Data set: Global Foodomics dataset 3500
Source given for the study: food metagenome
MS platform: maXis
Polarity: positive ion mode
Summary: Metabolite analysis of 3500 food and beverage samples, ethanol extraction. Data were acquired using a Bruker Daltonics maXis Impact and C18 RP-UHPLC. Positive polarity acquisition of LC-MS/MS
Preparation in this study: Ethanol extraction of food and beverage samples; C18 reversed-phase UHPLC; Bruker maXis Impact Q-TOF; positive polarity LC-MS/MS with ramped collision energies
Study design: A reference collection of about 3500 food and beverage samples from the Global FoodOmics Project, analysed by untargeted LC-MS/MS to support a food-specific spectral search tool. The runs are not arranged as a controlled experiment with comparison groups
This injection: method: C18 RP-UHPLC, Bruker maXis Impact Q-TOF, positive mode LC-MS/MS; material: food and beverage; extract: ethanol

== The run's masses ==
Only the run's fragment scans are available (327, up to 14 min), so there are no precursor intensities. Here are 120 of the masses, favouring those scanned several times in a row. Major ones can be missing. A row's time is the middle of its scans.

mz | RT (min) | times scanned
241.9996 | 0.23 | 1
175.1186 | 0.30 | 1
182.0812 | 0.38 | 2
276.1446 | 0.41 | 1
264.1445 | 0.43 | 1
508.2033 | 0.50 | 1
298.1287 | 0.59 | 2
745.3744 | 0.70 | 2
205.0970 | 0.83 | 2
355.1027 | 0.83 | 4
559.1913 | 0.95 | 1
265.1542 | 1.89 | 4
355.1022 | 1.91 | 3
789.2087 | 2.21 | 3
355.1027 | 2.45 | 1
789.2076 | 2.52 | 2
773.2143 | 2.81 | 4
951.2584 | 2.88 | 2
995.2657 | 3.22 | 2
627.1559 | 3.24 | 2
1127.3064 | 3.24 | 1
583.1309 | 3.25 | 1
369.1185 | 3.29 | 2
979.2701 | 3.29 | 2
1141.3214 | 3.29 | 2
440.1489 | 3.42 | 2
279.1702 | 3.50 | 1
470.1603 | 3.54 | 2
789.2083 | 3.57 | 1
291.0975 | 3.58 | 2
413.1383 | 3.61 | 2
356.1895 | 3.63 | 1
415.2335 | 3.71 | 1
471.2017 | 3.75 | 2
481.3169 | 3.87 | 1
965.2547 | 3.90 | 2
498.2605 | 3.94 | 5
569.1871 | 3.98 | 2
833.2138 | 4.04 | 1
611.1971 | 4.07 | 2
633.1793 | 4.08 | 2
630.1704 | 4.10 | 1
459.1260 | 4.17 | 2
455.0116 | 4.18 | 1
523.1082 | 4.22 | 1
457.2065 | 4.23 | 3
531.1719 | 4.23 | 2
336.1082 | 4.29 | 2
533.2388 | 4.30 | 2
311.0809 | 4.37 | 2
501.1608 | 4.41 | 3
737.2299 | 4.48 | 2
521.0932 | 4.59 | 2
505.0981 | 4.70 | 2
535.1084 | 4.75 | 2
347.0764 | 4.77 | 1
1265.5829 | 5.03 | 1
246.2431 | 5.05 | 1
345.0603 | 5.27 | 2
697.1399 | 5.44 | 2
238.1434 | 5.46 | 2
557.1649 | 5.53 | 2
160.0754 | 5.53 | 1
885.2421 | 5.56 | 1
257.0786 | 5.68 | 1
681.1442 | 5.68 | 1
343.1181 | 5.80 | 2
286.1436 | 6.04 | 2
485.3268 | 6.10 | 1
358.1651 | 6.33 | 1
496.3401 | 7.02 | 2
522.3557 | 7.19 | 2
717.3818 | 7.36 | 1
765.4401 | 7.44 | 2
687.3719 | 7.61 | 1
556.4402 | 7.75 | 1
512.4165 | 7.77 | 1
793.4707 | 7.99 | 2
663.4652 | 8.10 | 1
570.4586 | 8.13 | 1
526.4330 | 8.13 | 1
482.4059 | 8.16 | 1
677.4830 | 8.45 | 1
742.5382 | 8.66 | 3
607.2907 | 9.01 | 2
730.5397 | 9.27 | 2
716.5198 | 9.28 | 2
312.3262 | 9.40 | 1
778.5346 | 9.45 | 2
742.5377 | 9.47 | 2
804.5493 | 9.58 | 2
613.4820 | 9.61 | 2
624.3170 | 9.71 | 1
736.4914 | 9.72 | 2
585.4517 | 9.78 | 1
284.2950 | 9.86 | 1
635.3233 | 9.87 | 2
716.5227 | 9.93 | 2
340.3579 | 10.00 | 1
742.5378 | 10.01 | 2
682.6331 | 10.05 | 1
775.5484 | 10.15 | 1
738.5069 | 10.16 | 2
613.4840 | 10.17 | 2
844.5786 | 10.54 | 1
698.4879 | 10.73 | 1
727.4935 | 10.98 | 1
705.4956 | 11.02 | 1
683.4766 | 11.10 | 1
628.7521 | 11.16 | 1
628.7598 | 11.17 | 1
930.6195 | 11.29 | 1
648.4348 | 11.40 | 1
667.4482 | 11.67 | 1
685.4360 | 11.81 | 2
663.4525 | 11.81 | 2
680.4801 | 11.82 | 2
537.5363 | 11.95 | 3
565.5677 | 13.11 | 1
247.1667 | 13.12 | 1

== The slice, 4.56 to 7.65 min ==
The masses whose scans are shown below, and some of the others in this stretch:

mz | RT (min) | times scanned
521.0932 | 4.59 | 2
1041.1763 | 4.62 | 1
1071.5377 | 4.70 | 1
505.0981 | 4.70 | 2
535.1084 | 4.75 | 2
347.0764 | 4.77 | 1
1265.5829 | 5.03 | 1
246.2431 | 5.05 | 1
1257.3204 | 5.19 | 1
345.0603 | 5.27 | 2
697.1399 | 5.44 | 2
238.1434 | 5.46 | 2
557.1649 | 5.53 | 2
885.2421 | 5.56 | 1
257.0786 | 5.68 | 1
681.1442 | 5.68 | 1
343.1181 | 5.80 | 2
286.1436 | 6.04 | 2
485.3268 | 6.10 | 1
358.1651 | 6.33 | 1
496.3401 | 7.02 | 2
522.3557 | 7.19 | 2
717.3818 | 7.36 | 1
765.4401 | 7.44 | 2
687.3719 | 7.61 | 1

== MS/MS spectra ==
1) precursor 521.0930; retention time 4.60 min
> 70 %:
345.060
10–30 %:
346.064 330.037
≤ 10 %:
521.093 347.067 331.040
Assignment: Neutral losses: C6H8O6 to 345.060. Tentatively COc1c(-c2ccc(OC3OC(C(=O)O)C(O)C(O)C3O)c(O)c2)oc2cc3c(c(O)c2c1=O)OCO3 or a related isomer (C23H20O14, [M+H]+). Confidence 0.51. Class: Flavonoids.
Chance of each structure for C23H20O14 [M+H]+:
0.24 COc1c(-c2ccc(OC3OC(C(=O)O)C(O)C(O)C3O)c(O)c2)oc2cc3c(c(O)c2c1=O)OCO3
0.76 something else

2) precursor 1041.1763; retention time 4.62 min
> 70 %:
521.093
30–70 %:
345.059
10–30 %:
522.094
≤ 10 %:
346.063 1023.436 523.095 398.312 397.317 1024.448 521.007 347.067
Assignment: Comes out with scan 1, and the two masses fit one molecule, C23H20O14, as [M+H]+ there and [2M+H]+ here. That would make the ion C46H41O28+.

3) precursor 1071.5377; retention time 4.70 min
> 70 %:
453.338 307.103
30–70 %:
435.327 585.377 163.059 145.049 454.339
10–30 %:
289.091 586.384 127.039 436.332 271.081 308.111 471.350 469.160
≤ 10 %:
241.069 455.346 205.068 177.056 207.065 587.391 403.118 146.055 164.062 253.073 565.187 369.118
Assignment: Tentative composition C53H83O22+. Confidence 0.87.

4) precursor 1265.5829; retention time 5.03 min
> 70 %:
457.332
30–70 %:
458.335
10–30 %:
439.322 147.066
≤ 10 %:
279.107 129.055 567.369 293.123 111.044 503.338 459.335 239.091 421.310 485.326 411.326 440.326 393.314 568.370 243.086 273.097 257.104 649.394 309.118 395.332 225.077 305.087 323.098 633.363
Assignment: Tentatively CC1OC(OC(=O)C23CCC(C)(C)CC2C2=CCC4C5(C)CC(O)C(OC6OC(C(=O)O)C(O)C(OC7OCC(O)C(O)C7O)C6O)C(C)(C(=O)O)C5CCC4(C)C2(C)CC3)C(OC2OC(C)C(OC3OC(CO)C(O)C(O)C3O)C(O)C2O)C(O)C1O or a related isomer (C59H92O29, [M+H]+). Confidence 0.52.

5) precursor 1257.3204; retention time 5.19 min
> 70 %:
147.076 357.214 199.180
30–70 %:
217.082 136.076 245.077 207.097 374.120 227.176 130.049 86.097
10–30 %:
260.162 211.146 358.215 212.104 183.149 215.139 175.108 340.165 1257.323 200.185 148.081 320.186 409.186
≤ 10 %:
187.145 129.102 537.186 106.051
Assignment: Fragments with one fitting formula: 147.076 C5H11N2O3+.

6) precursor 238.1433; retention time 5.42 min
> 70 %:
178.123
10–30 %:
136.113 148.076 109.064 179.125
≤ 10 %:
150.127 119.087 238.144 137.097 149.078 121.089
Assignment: Neutral losses: C2H4O2 to 178.123. Ion C13H20NO3+, likely [M+H]+ of C13H19NO3; structure open. This scan alone may not settle the call. Confidence 0.78.

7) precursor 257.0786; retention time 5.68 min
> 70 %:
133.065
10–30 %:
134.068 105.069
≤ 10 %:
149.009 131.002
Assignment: Fragment formulas: 133.065 C9H9O+, 105.069 C8H9+. [M+Na]+ of C13H14O4; best candidate, uncertain: 1'-Acetoxychavicol acetate, C=CC(OC(C)=O)c1ccc(OC(C)=O)cc1. Confidence 0.62.
Chance of each structure for C13H14O4 [M+Na]+:
0.62 1'-Acetoxychavicol acetate, C=CC(OC(C)=O)c1ccc(OC(C)=O)cc1
0.05 4-hydroxy cinnamyl alcohol diacetate, CC(=O)OCC=Cc1ccc(OC(C)=O)cc1
0.33 something else

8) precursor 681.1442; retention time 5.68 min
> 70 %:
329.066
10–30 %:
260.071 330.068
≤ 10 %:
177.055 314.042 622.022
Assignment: Fragments: 329.066 C17H13O7+, 177.055 C10H9O3+. Ion C33H29O16+, likely [M+H]+ of C33H28O16; structure open. Confidence 0.74.
Chance of each structure for C33H28O16 [M+H]+:
0.10 COc1cc(C=CC(=O)OC2C(Oc3ccc(-c4oc5cc6c(c(O)c5c(=O)c4OC)OCO6)cc3)OC(C(=O)O)C(O)C2O)ccc1O (in silico)
0.03 COc1cc(C=CC(=O)OC2C(Oc3cc4occ(-c5ccc6c(c5)OCO6)c(=O)c4c(O)c3OC)OC(C(=O)O)C(O)C2O)ccc1O (in silico)
0.87 something else

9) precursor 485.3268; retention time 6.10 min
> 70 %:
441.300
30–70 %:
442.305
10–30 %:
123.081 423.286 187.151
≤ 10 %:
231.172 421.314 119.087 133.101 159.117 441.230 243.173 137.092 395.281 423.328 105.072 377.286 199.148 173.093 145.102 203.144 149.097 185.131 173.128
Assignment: Tentative composition C30H45O5+. This scan alone may not settle the call. Confidence 0.69.

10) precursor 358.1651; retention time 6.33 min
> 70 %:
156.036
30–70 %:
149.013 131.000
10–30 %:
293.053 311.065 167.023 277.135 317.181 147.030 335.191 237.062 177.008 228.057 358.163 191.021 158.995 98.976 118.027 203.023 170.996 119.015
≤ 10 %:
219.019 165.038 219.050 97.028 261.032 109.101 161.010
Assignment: Fragments with one fitting formula: 109.101 C8H13+, 97.028 C5H5O2+.

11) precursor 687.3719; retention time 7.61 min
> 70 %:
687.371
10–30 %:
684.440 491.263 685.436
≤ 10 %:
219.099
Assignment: Tentative composition C36H56NaO11+.

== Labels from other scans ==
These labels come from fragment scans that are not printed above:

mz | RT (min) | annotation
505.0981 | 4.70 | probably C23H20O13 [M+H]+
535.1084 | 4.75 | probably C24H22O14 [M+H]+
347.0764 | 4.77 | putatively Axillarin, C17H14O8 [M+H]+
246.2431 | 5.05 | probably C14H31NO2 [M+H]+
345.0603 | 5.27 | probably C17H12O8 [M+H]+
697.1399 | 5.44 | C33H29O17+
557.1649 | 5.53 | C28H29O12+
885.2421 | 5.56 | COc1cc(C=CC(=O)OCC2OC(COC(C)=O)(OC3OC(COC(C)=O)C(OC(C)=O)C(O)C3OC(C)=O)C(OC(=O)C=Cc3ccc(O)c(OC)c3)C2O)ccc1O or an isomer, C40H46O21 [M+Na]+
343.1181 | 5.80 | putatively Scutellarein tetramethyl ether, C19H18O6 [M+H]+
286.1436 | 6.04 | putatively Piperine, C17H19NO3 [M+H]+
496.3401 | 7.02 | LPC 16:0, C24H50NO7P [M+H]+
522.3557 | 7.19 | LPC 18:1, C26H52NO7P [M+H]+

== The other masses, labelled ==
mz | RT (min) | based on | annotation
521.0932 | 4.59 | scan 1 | tentatively COc1c(-c2ccc(OC3OC(C(=O)O)C(O)C(O)C3O)c(O)c2)oc2cc3c(c(O)c2c1=O)OCO3 or an isomer, C23H20O14 [M+H]+
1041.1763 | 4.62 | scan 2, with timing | probably [2M+H]+ of the molecule that gives 521.0932 (C23H20O14)
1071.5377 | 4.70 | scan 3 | tentatively C53H83O22+
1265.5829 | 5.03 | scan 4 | tentatively CC1OC(OC(=O)C23CCC(C)(C)CC2C2=CCC4C5(C)CC(O)C(OC6OC(C(=O)O)C(O)C(OC7OCC(O)C(O)C7O)C6O)C(C)(C(=O)O)C5CCC4(C)C2(C)CC3)C(OC2OC(C)C(OC3OC(CO)C(O)C(O)C3O)C(O)C2O)C(O)C1O or an isomer, C59H92O29 [M+H]+
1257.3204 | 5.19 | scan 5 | unassigned
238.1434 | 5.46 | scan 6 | probably C13H19NO3 [M+H]+
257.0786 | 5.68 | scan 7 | tentatively 1'-Acetoxychavicol acetate, C13H14O4 [M+Na]+
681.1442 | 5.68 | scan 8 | probably C33H28O16 [M+H]+
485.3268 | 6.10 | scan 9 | tentatively C30H45O5+
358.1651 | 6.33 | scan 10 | unassigned
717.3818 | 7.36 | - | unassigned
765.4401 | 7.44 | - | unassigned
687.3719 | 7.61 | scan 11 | tentatively C36H56NaO11+

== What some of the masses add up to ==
- At 4.59 min, 2 masses probably come from one molecule, tentatively COc1c(-c2ccc(OC3OC(C(=O)O)C(O)C(O)C3O)c(O)c2)oc2cc3c(c(O)c2c1=O)OCO3 or an isomer (C23H20O14): 521.0932 [M+H]+ and 1041.1763 [2M+H]+.